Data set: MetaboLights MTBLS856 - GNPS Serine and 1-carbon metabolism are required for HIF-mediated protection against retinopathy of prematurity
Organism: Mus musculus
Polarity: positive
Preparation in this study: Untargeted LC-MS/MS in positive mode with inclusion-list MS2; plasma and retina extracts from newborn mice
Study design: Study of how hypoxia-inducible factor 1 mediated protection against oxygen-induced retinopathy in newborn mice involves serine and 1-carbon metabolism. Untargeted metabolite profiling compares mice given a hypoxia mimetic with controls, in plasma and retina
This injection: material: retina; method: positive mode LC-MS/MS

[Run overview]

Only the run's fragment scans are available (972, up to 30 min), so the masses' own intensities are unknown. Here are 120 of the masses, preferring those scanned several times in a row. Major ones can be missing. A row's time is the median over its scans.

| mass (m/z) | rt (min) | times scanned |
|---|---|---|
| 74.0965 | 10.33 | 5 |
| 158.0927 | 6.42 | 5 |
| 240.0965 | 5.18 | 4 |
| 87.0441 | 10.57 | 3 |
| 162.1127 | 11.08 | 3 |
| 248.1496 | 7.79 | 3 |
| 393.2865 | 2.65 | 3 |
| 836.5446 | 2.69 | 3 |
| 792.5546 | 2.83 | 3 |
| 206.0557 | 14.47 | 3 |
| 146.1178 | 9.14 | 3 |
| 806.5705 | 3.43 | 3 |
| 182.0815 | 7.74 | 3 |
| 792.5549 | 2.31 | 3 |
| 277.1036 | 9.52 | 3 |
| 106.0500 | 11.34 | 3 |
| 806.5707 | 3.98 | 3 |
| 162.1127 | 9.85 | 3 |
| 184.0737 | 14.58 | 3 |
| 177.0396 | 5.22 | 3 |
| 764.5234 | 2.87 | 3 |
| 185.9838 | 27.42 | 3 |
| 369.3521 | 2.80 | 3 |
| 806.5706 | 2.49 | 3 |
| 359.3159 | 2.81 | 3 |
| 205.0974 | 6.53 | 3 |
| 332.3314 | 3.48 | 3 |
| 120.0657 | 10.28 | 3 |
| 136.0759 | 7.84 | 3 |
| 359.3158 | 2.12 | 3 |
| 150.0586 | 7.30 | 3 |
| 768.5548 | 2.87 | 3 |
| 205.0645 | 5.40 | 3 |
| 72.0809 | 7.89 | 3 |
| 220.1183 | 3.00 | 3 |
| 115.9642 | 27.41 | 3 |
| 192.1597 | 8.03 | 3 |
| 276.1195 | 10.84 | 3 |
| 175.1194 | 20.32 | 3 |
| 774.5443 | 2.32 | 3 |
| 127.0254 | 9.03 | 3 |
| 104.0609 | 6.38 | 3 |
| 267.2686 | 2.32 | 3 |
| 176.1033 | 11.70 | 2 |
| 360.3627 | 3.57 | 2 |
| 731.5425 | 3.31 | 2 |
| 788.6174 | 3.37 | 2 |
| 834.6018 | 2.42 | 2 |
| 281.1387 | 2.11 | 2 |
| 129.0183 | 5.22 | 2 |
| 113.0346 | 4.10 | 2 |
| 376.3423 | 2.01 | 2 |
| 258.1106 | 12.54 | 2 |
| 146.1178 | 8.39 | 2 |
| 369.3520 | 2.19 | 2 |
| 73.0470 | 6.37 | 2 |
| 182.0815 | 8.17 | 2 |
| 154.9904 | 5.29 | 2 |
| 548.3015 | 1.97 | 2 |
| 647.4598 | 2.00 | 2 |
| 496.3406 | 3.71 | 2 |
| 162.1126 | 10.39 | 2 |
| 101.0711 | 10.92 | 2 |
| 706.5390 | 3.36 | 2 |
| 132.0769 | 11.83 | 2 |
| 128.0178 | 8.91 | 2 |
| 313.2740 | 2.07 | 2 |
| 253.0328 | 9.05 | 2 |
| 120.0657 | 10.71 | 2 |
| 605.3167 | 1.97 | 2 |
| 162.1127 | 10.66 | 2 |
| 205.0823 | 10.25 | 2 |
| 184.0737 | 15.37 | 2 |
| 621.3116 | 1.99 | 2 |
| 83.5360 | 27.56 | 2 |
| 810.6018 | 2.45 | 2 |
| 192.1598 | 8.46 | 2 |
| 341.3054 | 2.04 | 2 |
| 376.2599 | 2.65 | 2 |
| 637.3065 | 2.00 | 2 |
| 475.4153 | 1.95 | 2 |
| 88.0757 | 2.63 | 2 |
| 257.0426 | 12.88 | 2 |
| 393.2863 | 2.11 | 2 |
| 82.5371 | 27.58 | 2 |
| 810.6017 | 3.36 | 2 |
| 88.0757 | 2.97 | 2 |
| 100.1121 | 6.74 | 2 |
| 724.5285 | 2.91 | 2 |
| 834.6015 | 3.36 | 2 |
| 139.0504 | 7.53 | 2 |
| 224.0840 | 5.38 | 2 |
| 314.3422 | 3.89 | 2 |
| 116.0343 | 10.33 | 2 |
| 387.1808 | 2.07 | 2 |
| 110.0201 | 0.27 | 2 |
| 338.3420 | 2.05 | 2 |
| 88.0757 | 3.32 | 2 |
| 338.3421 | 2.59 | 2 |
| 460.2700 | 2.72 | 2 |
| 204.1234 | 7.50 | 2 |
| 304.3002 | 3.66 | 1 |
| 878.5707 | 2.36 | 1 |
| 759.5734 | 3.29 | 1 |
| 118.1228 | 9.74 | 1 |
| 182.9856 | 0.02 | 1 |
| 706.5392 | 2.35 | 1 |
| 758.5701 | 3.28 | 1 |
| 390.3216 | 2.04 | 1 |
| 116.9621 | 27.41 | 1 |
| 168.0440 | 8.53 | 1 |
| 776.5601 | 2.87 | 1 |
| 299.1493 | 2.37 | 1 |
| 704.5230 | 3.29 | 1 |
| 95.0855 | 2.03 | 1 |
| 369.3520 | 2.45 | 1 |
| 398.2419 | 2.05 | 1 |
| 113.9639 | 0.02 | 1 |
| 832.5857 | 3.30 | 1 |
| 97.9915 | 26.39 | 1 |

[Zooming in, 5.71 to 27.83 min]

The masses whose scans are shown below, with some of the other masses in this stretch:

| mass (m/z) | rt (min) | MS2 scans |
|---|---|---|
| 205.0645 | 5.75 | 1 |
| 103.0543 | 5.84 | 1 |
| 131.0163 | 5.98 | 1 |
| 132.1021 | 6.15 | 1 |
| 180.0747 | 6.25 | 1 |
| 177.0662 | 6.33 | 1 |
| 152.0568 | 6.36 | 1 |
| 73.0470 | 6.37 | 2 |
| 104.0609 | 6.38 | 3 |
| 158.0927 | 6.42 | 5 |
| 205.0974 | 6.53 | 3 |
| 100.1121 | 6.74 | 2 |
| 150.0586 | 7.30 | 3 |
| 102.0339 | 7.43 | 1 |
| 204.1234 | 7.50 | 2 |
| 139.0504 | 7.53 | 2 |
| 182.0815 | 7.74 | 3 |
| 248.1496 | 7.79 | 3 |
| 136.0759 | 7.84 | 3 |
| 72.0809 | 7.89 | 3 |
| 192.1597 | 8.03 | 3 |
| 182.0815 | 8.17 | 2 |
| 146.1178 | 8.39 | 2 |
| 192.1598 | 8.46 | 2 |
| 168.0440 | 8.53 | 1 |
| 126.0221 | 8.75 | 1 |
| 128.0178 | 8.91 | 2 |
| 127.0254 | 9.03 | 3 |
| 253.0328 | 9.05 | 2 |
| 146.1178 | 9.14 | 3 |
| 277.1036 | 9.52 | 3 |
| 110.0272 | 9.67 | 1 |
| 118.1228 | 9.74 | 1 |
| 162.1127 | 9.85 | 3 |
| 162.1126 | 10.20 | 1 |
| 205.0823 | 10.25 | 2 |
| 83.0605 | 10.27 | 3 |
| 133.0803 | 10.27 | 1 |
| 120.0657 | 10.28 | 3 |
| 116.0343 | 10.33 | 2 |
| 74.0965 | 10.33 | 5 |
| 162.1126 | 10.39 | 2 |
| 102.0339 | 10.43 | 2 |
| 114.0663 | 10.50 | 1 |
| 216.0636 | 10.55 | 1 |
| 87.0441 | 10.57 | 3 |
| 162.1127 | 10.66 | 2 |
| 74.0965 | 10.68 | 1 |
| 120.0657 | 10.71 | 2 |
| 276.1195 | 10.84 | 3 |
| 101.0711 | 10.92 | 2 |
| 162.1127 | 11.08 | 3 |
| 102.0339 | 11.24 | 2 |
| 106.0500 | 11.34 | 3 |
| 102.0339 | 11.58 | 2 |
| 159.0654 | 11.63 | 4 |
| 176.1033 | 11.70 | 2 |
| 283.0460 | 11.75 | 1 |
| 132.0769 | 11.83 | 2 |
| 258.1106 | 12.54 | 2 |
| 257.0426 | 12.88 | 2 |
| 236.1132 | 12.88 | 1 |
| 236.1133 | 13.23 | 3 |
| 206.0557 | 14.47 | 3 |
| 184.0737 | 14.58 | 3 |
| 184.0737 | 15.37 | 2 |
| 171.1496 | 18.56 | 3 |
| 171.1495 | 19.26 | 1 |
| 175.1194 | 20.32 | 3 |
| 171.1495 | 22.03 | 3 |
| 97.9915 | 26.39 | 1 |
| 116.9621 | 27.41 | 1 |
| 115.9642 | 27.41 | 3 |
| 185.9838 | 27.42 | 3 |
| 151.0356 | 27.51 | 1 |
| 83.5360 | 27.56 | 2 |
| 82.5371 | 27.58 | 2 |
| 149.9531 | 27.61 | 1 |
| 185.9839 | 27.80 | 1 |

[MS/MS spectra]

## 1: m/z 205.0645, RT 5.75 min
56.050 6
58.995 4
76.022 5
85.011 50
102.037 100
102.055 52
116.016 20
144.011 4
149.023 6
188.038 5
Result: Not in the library, but it fragments like Cys-gly (NC(CS)C(=O)NCC(=O)O) offset by +26.0157 = +C2H2. That gives C7H12N2O3S ([M+H]+). Treat the relationship as a lead only.
Assigned peaks: 58.995: C2H3S+ (loss of C5H10N2O3); 76.022: C2H6NS+ (loss of C5H7NO3); 85.011: C4H5S+ (loss of C3H8N2O3); 102.037: C4H8NS+ (loss of C3H5NO3); 102.055: C4H8NO2+ (loss of C3H5NOS); 116.016: C4H6NOS+ (loss of C3H7NO2); 144.011: C5H6NO2S+ (loss of C2H7NO); 188.038: C7H10NO3S+ (loss of NH3)

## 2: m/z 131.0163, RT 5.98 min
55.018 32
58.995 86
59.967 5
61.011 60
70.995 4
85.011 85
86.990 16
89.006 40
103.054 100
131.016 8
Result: Ion formula C5H7O2S+; adduct and structure open. (p = 0.98).
Ranked candidates for C5H6O2S [M+H]+: thiane-3,4-dione, O=C1CCSCC1=O 0.24; 2-methylthiolane-3,4-dione, CC1SCC(=O)C1=O 0.24; CC(=O)C(=O)C(C)=S (in silico) 0.04; none of these 0.48
Assigned peaks: 55.018: C3H3O+ (loss of C2H4OS); 58.995: C2H3S+ (loss of C3H4O2); 61.011: C2H5S+ (loss of C3H2O2); 70.995: C3H3S+ (loss of C2H4O2); 85.011: C4H5S+ (loss of CH2O2); 86.990: C3H3OS+ (loss of C2H4O); 89.006: C3H5OS+ (loss of C2H2O); 131.016: precursor

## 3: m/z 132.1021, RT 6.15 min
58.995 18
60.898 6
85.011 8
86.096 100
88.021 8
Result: Ion C6H14NO2+, likely [M+H]+ of C6H13NO2; structure open. (p = 0.98). Class: Carboxylic acids and derivatives.
Ranked candidates for C6H13NO2 [M+H]+: Isoleucine, CCC(C)C(N)C(=O)O 0.25; Leucine, CC(C)CC(N)C(=O)O 0.04; none of these 0.71
Assigned peaks: 86.096: C5H12N+ (loss of CH2O2)

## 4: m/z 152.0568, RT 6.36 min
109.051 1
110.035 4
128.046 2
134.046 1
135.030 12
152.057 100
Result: [M+H]+, C5H5N5O, Nc1nc(O)c2[nH]cnc2n1, guanine [level 2]. Compound class: Imidazopyrimidines.
Assigned peaks: 109.051: C4H5N4+ (loss of HNCO); 110.035: C4H4N3O+ (loss of CH2N2); 134.046: C5H4N5+ (loss of H2O); 135.030: C5H3N4O+ (loss of NH3); 152.057: precursor

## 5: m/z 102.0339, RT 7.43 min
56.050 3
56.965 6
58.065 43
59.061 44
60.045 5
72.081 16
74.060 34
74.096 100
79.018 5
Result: Unknown.

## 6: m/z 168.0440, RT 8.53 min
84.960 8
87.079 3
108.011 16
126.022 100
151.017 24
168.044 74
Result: Likely 2-carbamimidamidoethanesulfonic acid, N=C(N)NCCS(=O)(=O)O (C3H9N3O3S, [M+H]+). (p = 0.71). Class: Organic sulfonic acids and derivatives.
Ranked candidates for C3H9N3O3S [M+H]+: 2-carbamimidamidoethanesulfonic acid, N=C(N)NCCS(=O)(=O)O 0.71; none of these 0.29
Assigned peaks: 108.011: C2H6NO2S+ (loss of CH4N2O); 126.022: C2H8NO3S+ (loss of CH2N2); 151.017: C3H7N2O3S+ (loss of NH3); 168.044: precursor

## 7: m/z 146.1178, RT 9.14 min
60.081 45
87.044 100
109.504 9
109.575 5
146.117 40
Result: Ion formula C7H16NO2+; adduct and structure open. (p = 1.00).
Ranked candidates for C7H16NO2 [M]+: Deoxycarnitine, C[N+](C)(C)CCCC(=O)O 0.34; Acetylcholine, CC(=O)OCC[N+](C)(C)C 0.32; none of these 0.34
Assigned peaks: 60.081: C3H10N+ (loss of C4H6O2); 87.044: C4H7O2+ (loss of C3H9N); 146.117: precursor

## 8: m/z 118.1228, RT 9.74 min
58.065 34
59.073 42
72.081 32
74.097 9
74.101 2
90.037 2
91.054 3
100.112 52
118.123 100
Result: Likely N,N-Diethylethanolamine, CCN(CC)CCO (C6H15NO, [M+H]+). (p = 0.85). Class: Organonitrogen compounds.
Ranked candidates for C6H15NO [M+H]+: N,N-Diethylethanolamine, CCN(CC)CCO 0.85; none of these 0.15
Assigned peaks: 58.065: C3H8N+ (loss of C3H8O); 72.081: C4H10N+ (loss of C2H6O); 74.097: C4H12N+ (loss of C2H4O); 100.112: C6H14N+ (loss of H2O); 118.123: precursor

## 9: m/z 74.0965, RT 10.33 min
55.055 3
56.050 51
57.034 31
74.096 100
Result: Best ion formula, uncertain: C4H12N+.

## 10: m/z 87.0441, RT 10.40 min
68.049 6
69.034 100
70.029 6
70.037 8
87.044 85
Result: Ion C4H7O2+, likely [M+H]+ of C4H6O2; structure open. A better scan would help confirm this. (p = 0.93).
Ranked candidates for C4H6O2 [M+H]+: Crotonic acid, CC=CC(=O)O 0.10; gamma-Butyrolactone, O=C1CCCO1 0.05; beta-Butyrolactone, CC1CC(=O)O1 0.05; Cyclopropane carboxylic acid, O=C(O)C1CC1 0.03; none of these 0.77
Assigned peaks: 69.034: C4H5O+ (loss of H2O); 87.044: precursor

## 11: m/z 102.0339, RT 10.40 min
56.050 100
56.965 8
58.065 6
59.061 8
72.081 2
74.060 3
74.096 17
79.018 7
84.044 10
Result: Unassigned.

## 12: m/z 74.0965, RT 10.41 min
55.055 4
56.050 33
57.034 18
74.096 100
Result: Best ion formula, uncertain: C4H12N+.

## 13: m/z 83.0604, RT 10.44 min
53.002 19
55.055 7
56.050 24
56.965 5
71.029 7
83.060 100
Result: Ion C4H7N2+, likely [M+H]+ of C4H6N2; structure open.

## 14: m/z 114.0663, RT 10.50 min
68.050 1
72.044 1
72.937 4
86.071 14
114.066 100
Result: Ion C4H8N3O+, likely [M+H]+ of C4H7N3O; structure open. (p = 0.86).
Assigned peaks: 72.044: C3H6NO+ (loss of CH2N2); 86.071: C3H8N3+ (loss of CO); 114.066: precursor

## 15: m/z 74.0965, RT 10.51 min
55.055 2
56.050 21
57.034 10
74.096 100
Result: Best ion formula, uncertain: C4H12N+. Possibly formed in the source.

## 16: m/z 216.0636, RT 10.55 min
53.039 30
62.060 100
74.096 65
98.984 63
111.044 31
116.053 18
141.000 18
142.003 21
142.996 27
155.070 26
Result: Likely glycerol-3-phosphoethanolamine, NCCOP(=O)(O)OCC(O)CO (C5H14NO6P, [M+H]+). (p = 0.90). Class: Glycerophospholipids.
Ranked candidates for C5H14NO6P [M+H]+: glycerol-3-phosphoethanolamine, NCCOP(=O)(O)OCC(O)CO 0.90; none of these 0.10
Assigned peaks: 53.039: C4H5+; 62.060: C2H8NO+ (loss of C3H7O5P); 74.096: C4H12N+ (loss of CH3O6P); 98.984: H4O4P+ (loss of C5H11NO2)

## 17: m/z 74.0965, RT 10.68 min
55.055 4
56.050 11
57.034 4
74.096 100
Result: Ion formula C4H12N+; adduct and structure open.

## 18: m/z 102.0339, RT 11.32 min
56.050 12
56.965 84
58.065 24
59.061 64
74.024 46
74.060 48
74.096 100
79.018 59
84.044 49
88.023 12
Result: Unassigned.

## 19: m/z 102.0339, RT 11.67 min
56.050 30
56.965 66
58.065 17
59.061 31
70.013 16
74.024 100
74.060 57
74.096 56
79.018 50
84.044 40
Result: Unassigned.

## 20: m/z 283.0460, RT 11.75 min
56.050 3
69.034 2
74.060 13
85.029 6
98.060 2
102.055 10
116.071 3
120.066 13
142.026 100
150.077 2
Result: Possibly a dimer of the ion at 142.026. Neutral losses: C2H8NO4P to 142.026. Fragments with one fitting formula: 120.066 C4H10NO3+, 102.055 C4H8NO2+, 85.029 C4H5O2+, 74.060 C3H8NO+. Candidate ion formulas, none certain: C9H13N2NaO5P+, score 0.30.

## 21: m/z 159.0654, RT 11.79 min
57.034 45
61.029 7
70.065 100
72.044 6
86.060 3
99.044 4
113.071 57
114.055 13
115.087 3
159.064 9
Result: Fragments with one fitting formula: 114.055 C5H8NO2+, 113.071 C5H9N2O+, 61.029 C2H5O2+, 57.034 C3H5O+.

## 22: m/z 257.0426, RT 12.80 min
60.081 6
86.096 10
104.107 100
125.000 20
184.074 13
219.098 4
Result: Neutral losses: C5H8O4 to 125.000. Fragments with one fitting formula: 60.081 C3H10N+.

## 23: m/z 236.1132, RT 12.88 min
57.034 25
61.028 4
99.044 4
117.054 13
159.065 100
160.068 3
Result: Likely triacetin, CC(=O)OCC(COC(C)=O)OC(C)=O (C9H14O6, [M+NH4]+). (p = 0.80).
Ranked candidates for C9H14O6 [M+NH4]+: triacetin, CC(=O)OCC(COC(C)=O)OC(C)=O 0.80; none of these 0.20
Assigned peaks: 57.034: C3H5O+ (loss of C6H13NO5); 61.028: C2H5O2+ (loss of C7H13NO4); 117.054: C5H9O3+ (loss of C4H9NO3); 159.065: C7H11O4+ (loss of C2H7NO2)

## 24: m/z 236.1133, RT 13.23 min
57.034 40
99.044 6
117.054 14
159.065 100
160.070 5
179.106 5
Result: Likely triacetin, CC(=O)OCC(COC(C)=O)OC(C)=O (C9H14O6, [M+NH4]+). (p = 0.79).
Ranked candidates for C9H14O6 [M+NH4]+: triacetin, CC(=O)OCC(COC(C)=O)OC(C)=O 0.79; none of these 0.21
Assigned peaks: 57.034: C3H5O+ (loss of C6H13NO5); 99.044: C5H7O2+ (loss of C4H11NO4); 117.054: C5H9O3+ (loss of C4H9NO3); 159.065: C7H11O4+ (loss of C2H7NO2)

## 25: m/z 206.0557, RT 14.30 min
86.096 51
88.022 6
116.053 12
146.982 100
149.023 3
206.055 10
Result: Likely Phosphocholine, C[N+](C)(C)CCOP(=O)([O-])O (C5H14NO4P, [M+Na]+). (p = 0.78).
Ranked candidates for C5H14NO4P [M+Na]+: Phosphocholine, C[N+](C)(C)CCOP(=O)([O-])O 0.78; none of these 0.22
Assigned peaks: 86.096: C5H12N+ (loss of H2NaO4P); 146.982: C2H5NaO4P+ (loss of C3H9N); 206.055: precursor

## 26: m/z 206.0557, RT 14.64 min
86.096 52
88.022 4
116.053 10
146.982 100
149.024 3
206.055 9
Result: Likely Phosphocholine, C[N+](C)(C)CCOP(=O)([O-])O (C5H14NO4P, [M+Na]+). (p = 0.78).
Ranked candidates for C5H14NO4P [M+Na]+: Phosphocholine, C[N+](C)(C)CCOP(=O)([O-])O 0.78; none of these 0.22
Assigned peaks: 86.096: C5H12N+ (loss of H2NaO4P); 146.982: C2H5NaO4P+ (loss of C3H9N); 206.055: precursor

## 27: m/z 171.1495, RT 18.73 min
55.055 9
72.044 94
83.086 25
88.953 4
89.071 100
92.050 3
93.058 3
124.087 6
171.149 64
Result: Ion C9H19N2O+, likely [M+H]+ of C9H18N2O; structure open. (p = 0.90).
Ranked candidates for C9H18N2O [M+H]+: 3-Cyclohexyl-1,1-dimethylurea, CN(C)C(=O)NC1CCCCC1 0.28; none of these 0.72
Assigned peaks: 55.055: C4H7+ (loss of C5H12N2O); 72.044: C3H6NO+ (loss of C6H13N); 83.086: C6H11+ (loss of C3H8N2O); 89.071: C3H9N2O+ (loss of C6H10); 171.149: precursor

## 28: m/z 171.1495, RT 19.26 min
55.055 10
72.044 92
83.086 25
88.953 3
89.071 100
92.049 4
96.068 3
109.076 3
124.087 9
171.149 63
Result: Ion C9H19N2O+, likely [M+H]+ of C9H18N2O; structure open. (p = 0.89).
Ranked candidates for C9H18N2O [M+H]+: 3-Cyclohexyl-1,1-dimethylurea, CN(C)C(=O)NC1CCCCC1 0.28; none of these 0.72
Assigned peaks: 55.055: C4H7+ (loss of C5H12N2O); 72.044: C3H6NO+ (loss of C6H13N); 83.086: C6H11+ (loss of C3H8N2O); 89.071: C3H9N2O+ (loss of C6H10); 92.049: C6H6N+; 171.149: precursor

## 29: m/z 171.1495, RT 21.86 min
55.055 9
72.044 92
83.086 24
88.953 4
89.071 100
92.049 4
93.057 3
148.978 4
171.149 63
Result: Ion C9H19N2O+, likely [M+H]+ of C9H18N2O; structure open. (p = 0.90).
Ranked candidates for C9H18N2O [M+H]+: 3-Cyclohexyl-1,1-dimethylurea, CN(C)C(=O)NC1CCCCC1 0.28; none of these 0.72
Assigned peaks: 55.055: C4H7+ (loss of C5H12N2O); 72.044: C3H6NO+ (loss of C6H13N); 83.086: C6H11+ (loss of C3H8N2O); 89.071: C3H9N2O+ (loss of C6H10); 92.049: C6H6N+; 171.149: precursor

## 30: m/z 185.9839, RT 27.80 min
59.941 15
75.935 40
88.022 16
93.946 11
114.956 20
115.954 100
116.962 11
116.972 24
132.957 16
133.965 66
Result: Reads as inorganic or metal-containing ion. (p = 0.80)

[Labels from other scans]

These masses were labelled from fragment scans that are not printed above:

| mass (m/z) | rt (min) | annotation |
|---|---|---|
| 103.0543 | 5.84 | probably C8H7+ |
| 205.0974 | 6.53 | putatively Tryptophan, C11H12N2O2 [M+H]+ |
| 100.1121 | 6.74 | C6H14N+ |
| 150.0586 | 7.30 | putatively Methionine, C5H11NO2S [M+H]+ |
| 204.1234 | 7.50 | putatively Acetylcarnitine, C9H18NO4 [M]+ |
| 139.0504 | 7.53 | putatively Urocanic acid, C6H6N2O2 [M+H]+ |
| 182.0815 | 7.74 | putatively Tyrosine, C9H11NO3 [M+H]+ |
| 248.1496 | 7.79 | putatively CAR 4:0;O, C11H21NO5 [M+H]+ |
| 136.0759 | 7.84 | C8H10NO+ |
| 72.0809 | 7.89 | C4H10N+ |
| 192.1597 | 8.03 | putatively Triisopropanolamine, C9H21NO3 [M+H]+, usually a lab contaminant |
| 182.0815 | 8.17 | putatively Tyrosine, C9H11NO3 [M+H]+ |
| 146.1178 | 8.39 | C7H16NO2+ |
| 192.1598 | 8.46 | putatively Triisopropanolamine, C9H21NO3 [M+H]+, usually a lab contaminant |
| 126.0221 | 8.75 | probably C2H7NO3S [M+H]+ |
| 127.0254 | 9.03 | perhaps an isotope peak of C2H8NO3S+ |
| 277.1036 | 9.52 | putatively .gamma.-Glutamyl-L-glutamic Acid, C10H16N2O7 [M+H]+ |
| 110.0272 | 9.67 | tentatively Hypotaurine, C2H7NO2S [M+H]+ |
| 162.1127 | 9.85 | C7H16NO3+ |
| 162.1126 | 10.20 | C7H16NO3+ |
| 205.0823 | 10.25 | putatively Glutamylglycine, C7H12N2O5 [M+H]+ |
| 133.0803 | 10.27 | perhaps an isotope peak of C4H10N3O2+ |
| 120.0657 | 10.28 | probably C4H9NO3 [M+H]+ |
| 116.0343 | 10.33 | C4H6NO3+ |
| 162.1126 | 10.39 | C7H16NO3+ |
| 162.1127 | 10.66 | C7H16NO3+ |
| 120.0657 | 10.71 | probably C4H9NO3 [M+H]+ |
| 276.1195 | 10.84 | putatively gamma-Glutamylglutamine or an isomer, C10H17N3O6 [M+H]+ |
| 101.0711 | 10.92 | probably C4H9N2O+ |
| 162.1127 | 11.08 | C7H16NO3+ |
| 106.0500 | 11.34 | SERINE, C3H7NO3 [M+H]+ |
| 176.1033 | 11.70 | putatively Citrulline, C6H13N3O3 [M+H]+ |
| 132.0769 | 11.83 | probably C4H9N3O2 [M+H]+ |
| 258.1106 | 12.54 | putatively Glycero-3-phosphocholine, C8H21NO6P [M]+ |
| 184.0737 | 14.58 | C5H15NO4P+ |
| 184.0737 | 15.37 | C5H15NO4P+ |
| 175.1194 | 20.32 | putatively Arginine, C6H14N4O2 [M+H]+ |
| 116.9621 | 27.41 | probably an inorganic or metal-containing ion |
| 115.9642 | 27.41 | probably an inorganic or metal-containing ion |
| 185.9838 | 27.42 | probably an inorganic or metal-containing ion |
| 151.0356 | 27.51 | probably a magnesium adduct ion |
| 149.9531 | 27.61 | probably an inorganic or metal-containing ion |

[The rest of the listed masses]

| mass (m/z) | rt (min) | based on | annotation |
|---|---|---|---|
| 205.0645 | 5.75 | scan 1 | probably C7H12N2O3S [M+H]+ |
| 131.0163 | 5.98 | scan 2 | C5H7O2S+ |
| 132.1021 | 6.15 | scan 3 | probably C6H13NO2 [M+H]+ |
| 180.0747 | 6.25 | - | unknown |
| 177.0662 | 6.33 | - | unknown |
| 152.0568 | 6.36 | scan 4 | putatively guanine, C5H5N5O [M+H]+ |
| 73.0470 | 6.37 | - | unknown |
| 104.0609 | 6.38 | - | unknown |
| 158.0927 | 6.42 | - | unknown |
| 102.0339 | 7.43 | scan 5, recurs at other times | unknown (perhaps background, or a peak's tail) |
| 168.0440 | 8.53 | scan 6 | likely 2-carbamimidamidoethanesulfonic acid, C3H9N3O3S [M+H]+ |
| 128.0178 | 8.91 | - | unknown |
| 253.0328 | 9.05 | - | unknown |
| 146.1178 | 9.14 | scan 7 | C7H16NO2+ |
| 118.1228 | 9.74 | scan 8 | likely N,N-Diethylethanolamine, C6H15NO [M+H]+, usually a lab contaminant |
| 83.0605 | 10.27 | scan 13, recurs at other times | probably C4H6N2 [M+H]+ (perhaps background, or a peak's tail) |
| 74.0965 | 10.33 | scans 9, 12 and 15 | tentatively C4H12N+ |
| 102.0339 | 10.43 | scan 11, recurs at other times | unknown (perhaps background, or a peak's tail) |
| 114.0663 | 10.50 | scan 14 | probably C4H7N3O [M+H]+ |
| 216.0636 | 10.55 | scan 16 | likely glycerol-3-phosphoethanolamine, C5H14NO6P [M+H]+ |
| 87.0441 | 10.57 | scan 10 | probably C4H6O2 [M+H]+ |
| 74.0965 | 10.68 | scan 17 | probably C4H12N+ |
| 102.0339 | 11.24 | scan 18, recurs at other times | unknown (perhaps background, or a peak's tail) |
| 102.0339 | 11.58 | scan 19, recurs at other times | unknown (perhaps background, or a peak's tail) |
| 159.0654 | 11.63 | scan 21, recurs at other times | unknown (perhaps background, or a peak's tail) |
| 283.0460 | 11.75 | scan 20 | unknown |
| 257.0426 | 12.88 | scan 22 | unknown |
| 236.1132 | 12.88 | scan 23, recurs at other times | likely triacetin, C9H14O6 [M+NH4]+ (perhaps background, or a peak's tail) |
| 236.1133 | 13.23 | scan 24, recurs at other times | likely triacetin, C9H14O6 [M+NH4]+ (perhaps background, or a peak's tail) |
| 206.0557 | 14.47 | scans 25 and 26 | likely Phosphocholine, C5H14NO4P [M+Na]+ |
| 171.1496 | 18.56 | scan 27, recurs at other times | probably C9H18N2O [M+H]+ (perhaps background, or a peak's tail) |
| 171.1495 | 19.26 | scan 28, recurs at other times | probably C9H18N2O [M+H]+ (perhaps background, or a peak's tail) |
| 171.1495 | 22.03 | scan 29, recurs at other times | probably C9H18N2O [M+H]+ (perhaps background, or a peak's tail) |
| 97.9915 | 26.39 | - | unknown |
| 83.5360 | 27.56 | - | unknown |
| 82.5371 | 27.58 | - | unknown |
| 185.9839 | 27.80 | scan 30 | probably an inorganic or metal-containing ion |